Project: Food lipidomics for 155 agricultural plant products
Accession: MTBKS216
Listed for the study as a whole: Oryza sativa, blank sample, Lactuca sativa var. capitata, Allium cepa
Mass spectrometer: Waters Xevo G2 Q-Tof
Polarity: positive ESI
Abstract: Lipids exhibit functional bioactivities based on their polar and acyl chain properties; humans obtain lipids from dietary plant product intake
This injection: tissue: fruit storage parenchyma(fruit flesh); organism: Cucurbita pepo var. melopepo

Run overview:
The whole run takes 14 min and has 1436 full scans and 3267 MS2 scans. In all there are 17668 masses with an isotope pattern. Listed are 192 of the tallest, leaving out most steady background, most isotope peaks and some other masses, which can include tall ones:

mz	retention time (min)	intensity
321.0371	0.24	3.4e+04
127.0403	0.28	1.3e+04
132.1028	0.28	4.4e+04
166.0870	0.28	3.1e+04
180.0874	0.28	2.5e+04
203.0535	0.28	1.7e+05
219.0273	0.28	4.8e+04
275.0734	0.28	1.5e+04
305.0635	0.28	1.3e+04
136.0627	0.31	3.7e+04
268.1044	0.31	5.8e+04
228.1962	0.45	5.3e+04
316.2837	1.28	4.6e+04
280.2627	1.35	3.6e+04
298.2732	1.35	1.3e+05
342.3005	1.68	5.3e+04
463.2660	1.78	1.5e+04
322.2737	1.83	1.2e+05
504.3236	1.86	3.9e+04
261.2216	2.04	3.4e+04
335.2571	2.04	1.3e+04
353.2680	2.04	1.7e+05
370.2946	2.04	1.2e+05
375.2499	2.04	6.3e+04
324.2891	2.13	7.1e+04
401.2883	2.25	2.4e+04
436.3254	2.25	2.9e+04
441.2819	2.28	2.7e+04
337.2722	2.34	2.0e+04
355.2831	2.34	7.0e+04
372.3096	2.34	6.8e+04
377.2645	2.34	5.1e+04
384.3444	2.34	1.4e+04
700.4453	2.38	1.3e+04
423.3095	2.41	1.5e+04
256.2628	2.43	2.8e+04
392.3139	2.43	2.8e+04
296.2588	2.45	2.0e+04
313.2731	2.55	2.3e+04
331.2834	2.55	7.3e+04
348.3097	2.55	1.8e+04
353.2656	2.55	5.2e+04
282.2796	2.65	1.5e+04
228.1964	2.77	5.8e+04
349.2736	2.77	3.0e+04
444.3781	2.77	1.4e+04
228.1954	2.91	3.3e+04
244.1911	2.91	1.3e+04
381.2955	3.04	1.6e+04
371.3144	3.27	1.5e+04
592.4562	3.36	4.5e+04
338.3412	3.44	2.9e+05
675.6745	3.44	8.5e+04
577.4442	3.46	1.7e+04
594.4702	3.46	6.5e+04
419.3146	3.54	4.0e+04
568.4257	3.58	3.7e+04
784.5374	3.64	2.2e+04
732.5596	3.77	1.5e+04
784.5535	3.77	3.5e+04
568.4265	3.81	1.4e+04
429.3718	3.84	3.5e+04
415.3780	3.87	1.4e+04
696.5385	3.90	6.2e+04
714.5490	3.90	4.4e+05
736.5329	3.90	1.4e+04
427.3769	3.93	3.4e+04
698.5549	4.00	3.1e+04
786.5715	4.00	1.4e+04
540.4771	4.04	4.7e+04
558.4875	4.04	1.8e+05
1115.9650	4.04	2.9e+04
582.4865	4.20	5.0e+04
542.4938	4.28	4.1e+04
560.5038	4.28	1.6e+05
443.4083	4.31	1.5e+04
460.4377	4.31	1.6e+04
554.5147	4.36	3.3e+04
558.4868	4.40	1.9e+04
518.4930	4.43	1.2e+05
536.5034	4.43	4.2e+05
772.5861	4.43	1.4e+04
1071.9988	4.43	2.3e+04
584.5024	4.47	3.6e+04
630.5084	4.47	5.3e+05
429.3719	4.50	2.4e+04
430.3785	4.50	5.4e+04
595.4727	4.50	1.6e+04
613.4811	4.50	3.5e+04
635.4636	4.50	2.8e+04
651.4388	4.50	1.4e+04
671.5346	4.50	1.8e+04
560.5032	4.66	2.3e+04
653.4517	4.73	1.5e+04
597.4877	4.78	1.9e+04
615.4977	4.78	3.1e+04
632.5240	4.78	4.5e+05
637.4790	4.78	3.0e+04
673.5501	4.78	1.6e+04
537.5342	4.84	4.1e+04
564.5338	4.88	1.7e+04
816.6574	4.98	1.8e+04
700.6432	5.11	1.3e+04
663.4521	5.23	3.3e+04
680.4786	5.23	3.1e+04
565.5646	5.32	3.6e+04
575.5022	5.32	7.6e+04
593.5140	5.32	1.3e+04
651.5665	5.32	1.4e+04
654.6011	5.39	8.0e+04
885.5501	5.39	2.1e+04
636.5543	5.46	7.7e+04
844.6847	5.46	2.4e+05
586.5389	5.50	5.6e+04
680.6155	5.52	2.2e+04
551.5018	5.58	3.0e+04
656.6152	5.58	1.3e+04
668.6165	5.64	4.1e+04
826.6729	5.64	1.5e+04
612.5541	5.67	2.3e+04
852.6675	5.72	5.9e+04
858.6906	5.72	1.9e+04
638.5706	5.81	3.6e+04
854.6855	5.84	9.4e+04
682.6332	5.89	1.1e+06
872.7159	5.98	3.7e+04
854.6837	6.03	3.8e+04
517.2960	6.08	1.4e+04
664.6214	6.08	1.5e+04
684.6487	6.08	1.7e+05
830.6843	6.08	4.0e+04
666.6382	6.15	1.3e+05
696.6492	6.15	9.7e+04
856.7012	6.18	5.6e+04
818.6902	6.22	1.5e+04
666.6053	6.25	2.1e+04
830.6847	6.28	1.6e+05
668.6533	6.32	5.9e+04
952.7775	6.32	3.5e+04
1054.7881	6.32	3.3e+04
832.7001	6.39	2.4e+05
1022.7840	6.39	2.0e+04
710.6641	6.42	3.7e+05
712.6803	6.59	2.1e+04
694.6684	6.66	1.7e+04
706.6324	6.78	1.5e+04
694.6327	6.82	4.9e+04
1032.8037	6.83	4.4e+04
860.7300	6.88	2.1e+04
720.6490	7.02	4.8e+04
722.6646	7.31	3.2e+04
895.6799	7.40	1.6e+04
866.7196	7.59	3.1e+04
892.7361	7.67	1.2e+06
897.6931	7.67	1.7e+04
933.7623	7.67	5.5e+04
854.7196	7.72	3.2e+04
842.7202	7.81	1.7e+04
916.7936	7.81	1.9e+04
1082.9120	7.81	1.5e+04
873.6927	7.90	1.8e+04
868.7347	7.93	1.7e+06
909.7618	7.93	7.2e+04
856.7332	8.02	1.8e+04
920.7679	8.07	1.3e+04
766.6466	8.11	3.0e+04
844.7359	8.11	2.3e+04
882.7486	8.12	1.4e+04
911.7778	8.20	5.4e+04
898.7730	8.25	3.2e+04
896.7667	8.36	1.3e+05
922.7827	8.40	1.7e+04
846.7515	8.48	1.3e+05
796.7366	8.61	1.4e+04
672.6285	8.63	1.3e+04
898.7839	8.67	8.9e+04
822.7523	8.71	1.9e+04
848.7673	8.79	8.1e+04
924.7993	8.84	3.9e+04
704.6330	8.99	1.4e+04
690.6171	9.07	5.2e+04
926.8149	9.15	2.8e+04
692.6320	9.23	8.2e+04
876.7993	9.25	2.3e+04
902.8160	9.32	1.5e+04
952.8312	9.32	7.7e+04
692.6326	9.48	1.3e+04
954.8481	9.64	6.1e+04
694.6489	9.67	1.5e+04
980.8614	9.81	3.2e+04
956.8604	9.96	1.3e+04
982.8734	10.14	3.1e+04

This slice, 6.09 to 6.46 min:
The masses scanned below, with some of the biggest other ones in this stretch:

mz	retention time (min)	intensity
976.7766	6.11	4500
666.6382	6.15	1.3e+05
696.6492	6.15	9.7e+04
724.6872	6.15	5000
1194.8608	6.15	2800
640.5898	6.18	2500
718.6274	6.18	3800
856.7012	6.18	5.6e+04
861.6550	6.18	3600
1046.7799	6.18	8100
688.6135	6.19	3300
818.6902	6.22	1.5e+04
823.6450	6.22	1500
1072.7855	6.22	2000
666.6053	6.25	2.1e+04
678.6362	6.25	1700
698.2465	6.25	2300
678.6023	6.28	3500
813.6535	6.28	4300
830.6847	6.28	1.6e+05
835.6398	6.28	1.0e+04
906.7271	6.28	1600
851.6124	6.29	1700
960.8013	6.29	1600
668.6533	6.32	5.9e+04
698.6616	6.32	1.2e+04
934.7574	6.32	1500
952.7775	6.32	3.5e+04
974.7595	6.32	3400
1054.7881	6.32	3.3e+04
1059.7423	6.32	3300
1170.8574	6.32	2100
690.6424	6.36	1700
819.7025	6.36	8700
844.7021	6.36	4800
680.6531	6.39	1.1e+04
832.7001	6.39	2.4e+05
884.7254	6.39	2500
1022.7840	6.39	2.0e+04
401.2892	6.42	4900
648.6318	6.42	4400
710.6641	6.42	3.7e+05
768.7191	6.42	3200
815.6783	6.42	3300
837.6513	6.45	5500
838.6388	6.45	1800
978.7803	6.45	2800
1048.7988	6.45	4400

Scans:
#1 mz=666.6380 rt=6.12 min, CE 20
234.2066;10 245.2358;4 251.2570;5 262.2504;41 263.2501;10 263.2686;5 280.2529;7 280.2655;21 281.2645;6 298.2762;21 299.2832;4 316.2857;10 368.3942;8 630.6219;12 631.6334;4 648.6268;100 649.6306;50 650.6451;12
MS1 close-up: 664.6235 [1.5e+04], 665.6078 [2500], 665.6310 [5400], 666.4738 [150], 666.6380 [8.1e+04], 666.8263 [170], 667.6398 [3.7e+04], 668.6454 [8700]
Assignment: Assigned product ions: 648.6268 C42H82NO3+, 262.2504 C18H32N+. The ion is C42H84NO4+. Estimated probability 1.00.

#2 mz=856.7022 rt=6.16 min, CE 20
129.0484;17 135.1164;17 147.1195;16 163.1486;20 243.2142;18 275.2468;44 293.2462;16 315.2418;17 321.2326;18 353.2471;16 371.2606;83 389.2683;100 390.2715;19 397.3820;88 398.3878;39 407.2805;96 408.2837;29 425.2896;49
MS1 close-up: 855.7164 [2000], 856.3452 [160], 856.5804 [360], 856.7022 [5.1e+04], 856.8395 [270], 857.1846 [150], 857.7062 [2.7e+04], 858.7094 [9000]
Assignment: Fragments: 425.2896 C24H41O6+, 407.2805 C24H39O5+, 397.3820 C29H49+, 389.2683 C24H37O4+, 163.1486 C12H19+, 135.1164 C10H15+. The ion is C53H94NO7+. Estimated probability 0.98.

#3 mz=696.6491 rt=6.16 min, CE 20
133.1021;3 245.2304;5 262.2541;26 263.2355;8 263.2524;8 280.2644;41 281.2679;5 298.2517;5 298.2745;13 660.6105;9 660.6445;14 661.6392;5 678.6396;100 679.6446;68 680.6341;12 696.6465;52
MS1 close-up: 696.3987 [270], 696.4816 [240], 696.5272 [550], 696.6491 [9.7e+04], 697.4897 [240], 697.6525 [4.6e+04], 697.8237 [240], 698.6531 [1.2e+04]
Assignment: Losses from the precursor: H2O to 678.6396. Assigned product ions: 678.6396 C43H84NO4+, 280.2644 C18H34NO+. A weak lead: Cer 43:1;O4, C43H85NO5, [M+H]+. Estimated probability 0.65.

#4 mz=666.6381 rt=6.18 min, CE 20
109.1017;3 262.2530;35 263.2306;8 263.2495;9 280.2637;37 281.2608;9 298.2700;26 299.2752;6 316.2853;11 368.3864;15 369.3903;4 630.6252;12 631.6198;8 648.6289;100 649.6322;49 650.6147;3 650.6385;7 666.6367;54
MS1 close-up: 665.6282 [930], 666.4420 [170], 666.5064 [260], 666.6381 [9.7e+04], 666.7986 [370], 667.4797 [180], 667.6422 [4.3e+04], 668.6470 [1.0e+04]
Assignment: Peaks explained: 648.6289 C42H82NO3+, 280.2637 C18H34NO+. The ion is C42H84NO4+. Estimated probability 1.00.

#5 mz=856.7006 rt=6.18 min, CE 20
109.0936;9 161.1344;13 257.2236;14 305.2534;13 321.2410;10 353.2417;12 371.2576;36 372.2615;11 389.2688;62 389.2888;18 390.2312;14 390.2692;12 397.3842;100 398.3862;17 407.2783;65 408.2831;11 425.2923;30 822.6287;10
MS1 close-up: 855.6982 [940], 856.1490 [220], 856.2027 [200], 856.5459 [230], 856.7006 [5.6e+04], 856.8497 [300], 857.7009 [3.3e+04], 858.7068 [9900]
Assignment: Assigned product ions: 407.2783 C24H39O5+, 397.3842 C29H49+, 389.2688 C24H37O4+, 371.2576 C24H35O3+. The ion is C53H94NO7+. Estimated probability 0.98. Class: Steroids and steroid derivatives.

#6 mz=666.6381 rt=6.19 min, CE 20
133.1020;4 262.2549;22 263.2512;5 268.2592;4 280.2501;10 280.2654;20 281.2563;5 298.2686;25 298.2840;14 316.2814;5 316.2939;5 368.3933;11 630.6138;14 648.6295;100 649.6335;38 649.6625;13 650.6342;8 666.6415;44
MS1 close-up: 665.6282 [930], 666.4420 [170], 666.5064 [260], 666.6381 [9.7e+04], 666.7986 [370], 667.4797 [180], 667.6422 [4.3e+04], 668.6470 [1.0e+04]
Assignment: Assigned ions: 648.6295 C42H82NO3+, 262.2549 C18H32N+. The ion is C42H84NO4+. Estimated probability 1.00. Class: Sphingolipids.

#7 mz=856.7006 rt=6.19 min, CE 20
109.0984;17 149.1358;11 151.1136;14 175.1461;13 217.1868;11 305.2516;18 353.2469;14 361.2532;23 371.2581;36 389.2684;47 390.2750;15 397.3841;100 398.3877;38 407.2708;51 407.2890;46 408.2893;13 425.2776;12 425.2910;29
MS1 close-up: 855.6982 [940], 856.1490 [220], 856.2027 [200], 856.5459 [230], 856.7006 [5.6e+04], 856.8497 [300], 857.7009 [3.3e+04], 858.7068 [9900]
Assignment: Fragments: 425.2910 C24H41O6+, 407.2708 C31H35+, 397.3841 C29H49+, 389.2684 C24H37O4+, 371.2581 C24H35O3+, 361.2532 C26H33O+. The ion is C53H94NO7+. Estimated probability 0.98.

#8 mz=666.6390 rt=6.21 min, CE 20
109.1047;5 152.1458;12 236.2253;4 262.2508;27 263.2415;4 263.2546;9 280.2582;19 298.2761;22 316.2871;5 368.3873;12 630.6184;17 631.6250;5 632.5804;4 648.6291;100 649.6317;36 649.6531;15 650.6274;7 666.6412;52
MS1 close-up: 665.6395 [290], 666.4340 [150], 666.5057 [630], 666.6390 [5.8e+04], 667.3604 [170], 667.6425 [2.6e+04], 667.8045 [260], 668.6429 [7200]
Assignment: Peaks explained: 648.6291 C42H82NO3+, 630.6184 C42H80NO2+, 298.2761 C18H36NO2+, 262.2508 C18H32N+. The ion is C42H84NO4+. Estimated probability 1.00.

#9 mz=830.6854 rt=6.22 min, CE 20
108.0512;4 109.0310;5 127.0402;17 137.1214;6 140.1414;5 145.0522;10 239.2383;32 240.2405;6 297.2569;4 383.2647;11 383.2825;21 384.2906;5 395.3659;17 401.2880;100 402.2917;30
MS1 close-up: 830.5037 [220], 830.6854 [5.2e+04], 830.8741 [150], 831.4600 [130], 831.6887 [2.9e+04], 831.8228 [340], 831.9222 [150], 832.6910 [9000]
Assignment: Peaks explained: 395.3659 C29H47+, 239.2383 C16H31O+. The ion is C51H92NO7+. Estimated probability 0.99.

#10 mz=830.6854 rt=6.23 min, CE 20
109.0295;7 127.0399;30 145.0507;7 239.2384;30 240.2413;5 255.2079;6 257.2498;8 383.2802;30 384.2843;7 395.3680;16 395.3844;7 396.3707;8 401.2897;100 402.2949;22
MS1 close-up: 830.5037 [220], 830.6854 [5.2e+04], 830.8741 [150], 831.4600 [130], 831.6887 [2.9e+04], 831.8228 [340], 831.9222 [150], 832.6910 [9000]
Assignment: Fragments: 401.2897 C22H41O6+, 395.3680 C29H47+, 383.2802 C22H39O5+, 257.2498 C16H33O2+, 239.2384 C16H31O+, 127.0399 C6H7O3+. Likely formula C51H88O7 ([M+NH4]+, ion C51H92NO7+). Estimated probability 0.98.

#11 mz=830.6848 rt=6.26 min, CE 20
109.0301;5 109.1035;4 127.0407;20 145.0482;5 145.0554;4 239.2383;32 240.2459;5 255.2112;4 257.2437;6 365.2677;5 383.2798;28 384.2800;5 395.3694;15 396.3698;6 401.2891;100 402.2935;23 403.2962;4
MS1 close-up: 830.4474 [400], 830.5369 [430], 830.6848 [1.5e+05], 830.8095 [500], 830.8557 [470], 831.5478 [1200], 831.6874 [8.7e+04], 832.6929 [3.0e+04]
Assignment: Peaks explained: 401.2891 C22H41O6+, 239.2383 C16H31O+. Likely formula C51H88O7 ([M+NH4]+, ion C51H92NO7+). Estimated probability 0.99.

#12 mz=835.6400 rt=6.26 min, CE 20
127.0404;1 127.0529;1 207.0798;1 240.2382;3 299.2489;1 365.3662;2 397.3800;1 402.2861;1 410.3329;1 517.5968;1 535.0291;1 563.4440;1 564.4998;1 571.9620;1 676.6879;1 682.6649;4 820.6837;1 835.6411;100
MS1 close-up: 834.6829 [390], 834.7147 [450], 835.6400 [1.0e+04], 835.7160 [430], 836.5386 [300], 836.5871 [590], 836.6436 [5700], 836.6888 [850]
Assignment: Elutes with scan 10, and together they fit one molecule, C51H88O7, as [M+NH4]+ there and [M+Na]+ here. The ion is then C51H88NaO7+.

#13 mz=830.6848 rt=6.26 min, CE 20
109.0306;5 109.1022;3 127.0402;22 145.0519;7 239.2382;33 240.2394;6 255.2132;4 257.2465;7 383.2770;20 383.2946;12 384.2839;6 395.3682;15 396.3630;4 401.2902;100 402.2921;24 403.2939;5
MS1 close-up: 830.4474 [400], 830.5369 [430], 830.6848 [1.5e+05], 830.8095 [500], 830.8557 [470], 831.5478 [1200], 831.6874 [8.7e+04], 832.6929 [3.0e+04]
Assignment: Assigned product ions: 401.2902 C22H41O6+, 239.2382 C16H31O+, 127.0402 C6H7O3+. Likely formula C51H88O7 ([M+NH4]+, ion C51H92NO7+). Estimated probability 0.97.

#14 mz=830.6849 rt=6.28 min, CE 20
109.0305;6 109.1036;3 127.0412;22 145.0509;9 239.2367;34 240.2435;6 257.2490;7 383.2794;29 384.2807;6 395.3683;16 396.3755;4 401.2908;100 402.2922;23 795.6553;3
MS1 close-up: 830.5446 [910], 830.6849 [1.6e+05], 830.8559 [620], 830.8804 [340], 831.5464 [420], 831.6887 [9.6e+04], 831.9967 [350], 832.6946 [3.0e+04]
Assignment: Fragments: 401.2908 C22H41O6+, 395.3683 C29H47+, 383.2794 C22H39O5+, 239.2367 C16H31O+. The ion is C51H92NO7+. Estimated probability 0.99.

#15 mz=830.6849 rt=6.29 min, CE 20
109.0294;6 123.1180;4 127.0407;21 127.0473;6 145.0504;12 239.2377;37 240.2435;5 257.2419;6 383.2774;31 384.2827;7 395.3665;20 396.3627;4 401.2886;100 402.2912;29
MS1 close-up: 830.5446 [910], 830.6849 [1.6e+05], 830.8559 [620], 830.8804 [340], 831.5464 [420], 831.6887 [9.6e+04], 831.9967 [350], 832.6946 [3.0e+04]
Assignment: Peaks explained: 401.2886 C22H41O6+, 395.3665 C29H47+, 383.2774 C22H39O5+, 239.2377 C16H31O+. The ion is C51H92NO7+. Estimated probability 0.99.

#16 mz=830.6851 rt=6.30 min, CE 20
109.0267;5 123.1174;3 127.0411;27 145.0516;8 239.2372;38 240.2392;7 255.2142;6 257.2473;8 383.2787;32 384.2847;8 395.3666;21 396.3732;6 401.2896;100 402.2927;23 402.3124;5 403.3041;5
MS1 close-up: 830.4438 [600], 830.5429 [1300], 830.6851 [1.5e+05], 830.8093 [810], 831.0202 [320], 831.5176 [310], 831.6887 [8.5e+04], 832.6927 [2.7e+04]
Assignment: Assigned ions: 403.3041 C22H43O6+, 401.2896 C22H41O6+, 395.3666 C29H47+, 383.2787 C22H39O5+, 257.2473 C16H33O2+, 239.2372 C16H31O+. The ion is C51H92NO7+. Estimated probability 0.99.

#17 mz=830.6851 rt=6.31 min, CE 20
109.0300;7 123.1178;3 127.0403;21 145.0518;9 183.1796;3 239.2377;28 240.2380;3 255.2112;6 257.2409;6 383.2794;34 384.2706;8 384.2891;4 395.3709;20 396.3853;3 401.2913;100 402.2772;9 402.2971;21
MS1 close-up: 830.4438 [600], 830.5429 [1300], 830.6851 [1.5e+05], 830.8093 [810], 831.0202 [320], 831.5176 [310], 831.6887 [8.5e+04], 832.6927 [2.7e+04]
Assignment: Assigned ions: 401.2913 C22H41O6+, 383.2794 C22H39O5+. Likely formula C51H88O7 ([M+NH4]+, ion C51H92NO7+). Estimated probability 0.98.

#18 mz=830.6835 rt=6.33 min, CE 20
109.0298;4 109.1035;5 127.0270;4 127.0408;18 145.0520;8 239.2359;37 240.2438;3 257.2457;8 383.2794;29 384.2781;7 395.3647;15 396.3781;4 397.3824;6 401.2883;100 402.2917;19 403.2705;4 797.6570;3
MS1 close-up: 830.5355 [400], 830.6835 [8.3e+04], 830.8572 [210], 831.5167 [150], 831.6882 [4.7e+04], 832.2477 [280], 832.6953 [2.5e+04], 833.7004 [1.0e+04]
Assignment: Assigned ions: 401.2883 C22H41O6+, 239.2359 C16H31O+. Likely formula C51H88O7 ([M+NH4]+, ion C51H92NO7+). Estimated probability 0.98.

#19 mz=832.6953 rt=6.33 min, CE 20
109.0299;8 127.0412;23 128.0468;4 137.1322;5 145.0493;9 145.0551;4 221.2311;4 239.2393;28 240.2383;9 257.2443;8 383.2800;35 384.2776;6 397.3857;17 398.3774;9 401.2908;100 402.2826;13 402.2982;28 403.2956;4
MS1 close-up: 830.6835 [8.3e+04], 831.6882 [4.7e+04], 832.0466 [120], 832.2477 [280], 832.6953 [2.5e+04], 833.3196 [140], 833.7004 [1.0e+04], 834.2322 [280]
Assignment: Fragments: 402.2982 C25H40NO3+, 401.2908 C22H41O6+, 383.2800 C22H39O5+, 239.2393 C16H31O+. The ion is C51H94NO7+. Estimated probability 0.97.

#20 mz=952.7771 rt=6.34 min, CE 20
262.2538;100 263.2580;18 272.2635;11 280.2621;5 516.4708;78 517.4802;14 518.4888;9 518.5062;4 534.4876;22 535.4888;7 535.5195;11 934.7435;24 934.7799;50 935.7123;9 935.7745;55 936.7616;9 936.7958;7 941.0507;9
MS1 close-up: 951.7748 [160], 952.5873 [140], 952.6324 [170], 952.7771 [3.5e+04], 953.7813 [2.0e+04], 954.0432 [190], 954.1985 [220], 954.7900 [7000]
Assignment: Fragments: 934.7799 C56H104NO9+, 262.2538 C18H32N+. Likely formula C56H105NO10 ([M+H]+, ion C56H106NO10+). Estimated probability 0.87. Class: Sphingolipids.
Candidates for C56H105NO10 [M+H]+, with the chance of each:
- CCCCCCCCCC=CCCC=CC(O)C(COC1OC(CO)C(O)C(O)C1OC(=O)CCCCCCCCCCCCCCC)NC(=O)C(O)CCCCCCCCCCCCCC (in silico) 0.09
- CCCCCCC=CCCCCCCCCC(O)C(=O)NC(COC1OC(CO)C(O)C(O)C1OC(=O)CCCCCCCCCCCCCCC)C(O)C=CCCCCCCCCCCC 0.06
- CCCCCCCCCC=CCCCCC(O)C(=O)NC(COC1OC(CO)C(O)C(O)C1OC(=O)CCCCCCCCCCCCCCC)C(O)C=CCCCCCCCCCCCC 0.03
- none of these 0.82

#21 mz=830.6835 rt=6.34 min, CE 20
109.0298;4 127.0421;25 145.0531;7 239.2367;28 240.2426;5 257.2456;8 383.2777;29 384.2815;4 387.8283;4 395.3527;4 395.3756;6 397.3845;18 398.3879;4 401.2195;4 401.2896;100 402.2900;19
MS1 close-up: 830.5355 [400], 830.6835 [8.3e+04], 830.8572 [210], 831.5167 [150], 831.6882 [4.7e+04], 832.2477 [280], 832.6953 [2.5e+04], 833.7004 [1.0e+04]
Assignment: Assigned ions: 401.2896 C22H41O6+, 397.3845 C29H49+, 383.2777 C22H39O5+, 257.2456 C16H33O2+, 239.2367 C16H31O+, 109.0298 C6H5O2+. The ion is C51H92NO7+. Estimated probability 0.99. Class: Steroids and steroid derivatives.

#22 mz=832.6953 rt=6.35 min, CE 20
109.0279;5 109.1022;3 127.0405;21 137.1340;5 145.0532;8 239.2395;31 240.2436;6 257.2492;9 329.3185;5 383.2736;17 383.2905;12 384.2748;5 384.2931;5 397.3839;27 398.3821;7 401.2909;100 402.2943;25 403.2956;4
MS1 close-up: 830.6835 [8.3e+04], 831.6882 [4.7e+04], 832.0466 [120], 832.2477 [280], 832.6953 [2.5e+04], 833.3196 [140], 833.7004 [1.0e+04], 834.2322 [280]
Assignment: Fragments: 401.2909 C22H41O6+, 397.3839 C29H49+, 127.0405 C6H7O3+. Likely formula C51H90O7 ([M+NH4]+, ion C51H94NO7+). Estimated probability 0.95.
Candidates for C51H90O7 [M+NH4]+, with the chance of each:
- CCC(CCC(C)C1CCC2C3CC=C4CC(OC5OC(COC(=O)CCCCCCCCCCCCC(C)C)C(O)C(O)C5O)CCC4(C)C3CCC12C)C(C)C 0.06
- CCCCCCCCCCCCCCCC(=O)OC1C(OC2CCC3(C)C(=CCC4C3CCC3(C)C(C(C)CCC(CC)C(C)C)CCC43)C2)OC(CO)C(O)C1O 0.05
- CCCCCCCCCCCCCCCC(=O)OC1C(CO)OC(OC2CCC3(C)C(=CCC4C3CCC3(C)C(C(C)CCC(CC)C(C)C)CCC43)C2)C(O)C1O 0.04
- CCCCCCCCCCCCCCCC(=O)OCC1OC(OC2C=C3CCC4C(CCC5(C)C(C(C)CCC(CC)C(C)C)CCC45)C3(C)CC2)C(O)C(O)C1O (in silico) 0.03
- none of these 0.82

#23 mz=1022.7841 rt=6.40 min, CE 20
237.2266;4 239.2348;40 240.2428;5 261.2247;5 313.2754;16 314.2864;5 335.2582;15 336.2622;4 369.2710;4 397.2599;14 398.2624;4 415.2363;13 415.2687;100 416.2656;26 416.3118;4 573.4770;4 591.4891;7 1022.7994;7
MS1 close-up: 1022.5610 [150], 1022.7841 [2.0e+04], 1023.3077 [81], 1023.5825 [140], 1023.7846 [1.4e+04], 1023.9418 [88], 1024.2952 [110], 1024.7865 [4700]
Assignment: Peaks explained: 416.2656 C21H38NO7+, 415.2687 C22H39O7+, 313.2754 C19H37O3+, 239.2348 C16H31O+. The ion is C59H108NO12+. Estimated probability 0.98.

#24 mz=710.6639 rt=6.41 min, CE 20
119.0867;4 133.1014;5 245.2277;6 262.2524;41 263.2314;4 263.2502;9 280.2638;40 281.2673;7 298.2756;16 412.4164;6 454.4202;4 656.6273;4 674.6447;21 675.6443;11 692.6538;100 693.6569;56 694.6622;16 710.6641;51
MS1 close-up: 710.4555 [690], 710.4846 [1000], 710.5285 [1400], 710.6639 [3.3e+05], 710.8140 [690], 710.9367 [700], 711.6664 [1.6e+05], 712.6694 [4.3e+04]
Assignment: Losses from the precursor: H2O to 692.6538, 2 H2O to 674.6447. Assigned ions: 692.6538 C44H86NO4+, 280.2638 C18H34NO+, 262.2524 C18H32N+. Likely formula C44H87NO5 ([M+H]+, ion C44H88NO5+). Estimated probability 0.98. Class: Sphingolipids.

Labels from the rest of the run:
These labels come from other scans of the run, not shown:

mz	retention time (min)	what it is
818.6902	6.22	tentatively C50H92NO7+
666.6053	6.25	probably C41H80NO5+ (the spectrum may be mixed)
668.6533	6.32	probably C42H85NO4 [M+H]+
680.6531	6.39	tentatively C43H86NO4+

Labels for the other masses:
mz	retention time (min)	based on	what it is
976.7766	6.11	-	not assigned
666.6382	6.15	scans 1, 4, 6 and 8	C42H84NO4+
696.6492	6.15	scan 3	tentatively Cer 43:1;O4, C43H85NO5 [M+H]+
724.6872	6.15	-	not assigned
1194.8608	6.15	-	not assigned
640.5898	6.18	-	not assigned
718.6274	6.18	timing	probably [M+Na]+ of the molecule that gives 696.6492 (tentatively Cer 43:1;O4)
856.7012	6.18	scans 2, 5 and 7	C53H94NO7+
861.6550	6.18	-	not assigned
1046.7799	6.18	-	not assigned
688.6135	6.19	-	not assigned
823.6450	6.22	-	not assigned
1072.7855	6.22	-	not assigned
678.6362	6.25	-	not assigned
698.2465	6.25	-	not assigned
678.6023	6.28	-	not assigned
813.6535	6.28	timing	probably [M+H]+ of the molecule that gives 830.6847 (C51H88O7)
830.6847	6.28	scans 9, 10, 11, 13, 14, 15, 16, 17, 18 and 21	probably C51H88O7 [M+NH4]+
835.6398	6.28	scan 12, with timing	probably [M+Na]+ of the molecule that gives 830.6847 (C51H88O7)
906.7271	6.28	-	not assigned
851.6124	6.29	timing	probably [M+K]+ of the molecule that gives 830.6847 (C51H88O7)
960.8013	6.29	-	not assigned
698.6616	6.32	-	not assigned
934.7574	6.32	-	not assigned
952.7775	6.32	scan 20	probably C56H105NO10 [M+H]+
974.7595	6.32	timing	probably [M+Na]+ of the molecule that gives 952.7775 (C56H105NO10)
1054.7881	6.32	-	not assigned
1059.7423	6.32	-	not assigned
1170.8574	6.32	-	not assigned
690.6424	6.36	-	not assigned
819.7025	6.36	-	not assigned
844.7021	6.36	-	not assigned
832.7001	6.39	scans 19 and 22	probably C51H90O7 [M+NH4]+
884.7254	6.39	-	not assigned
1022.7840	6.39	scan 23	C59H108NO12+
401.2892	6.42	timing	probably an in-source fragment of the molecule that gives 832.7001 (C51H90O7)
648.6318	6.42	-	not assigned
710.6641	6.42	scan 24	probably C44H87NO5 [M+H]+
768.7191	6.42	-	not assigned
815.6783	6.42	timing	probably [M+H]+ of the molecule that gives 832.7001 (C51H90O7)
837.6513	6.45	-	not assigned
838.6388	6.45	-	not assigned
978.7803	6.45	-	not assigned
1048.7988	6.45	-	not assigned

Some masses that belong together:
- At 6.15 min, 2 masses probably come from one molecule, tentatively Cer 43:1;O4 (C43H85NO5): 696.6492 [M+H]+ and 718.6274 [M+Na]+.
- At 6.28 min, 4 masses probably come from one molecule, C51H88O7: 830.6847 [M+NH4]+, 813.6535 [M+H]+, 835.6398 [M+Na]+ and 851.6124 [M+K]+.
- At 6.32 min, 2 masses probably come from one molecule, C56H105NO10: 952.7775 [M+H]+ and 974.7595 [M+Na]+.
- At 6.39 min, 3 masses probably come from one molecule, C51H90O7: 832.7001 [M+NH4]+, 815.6783 [M+H]+ and 401.2892 fragment.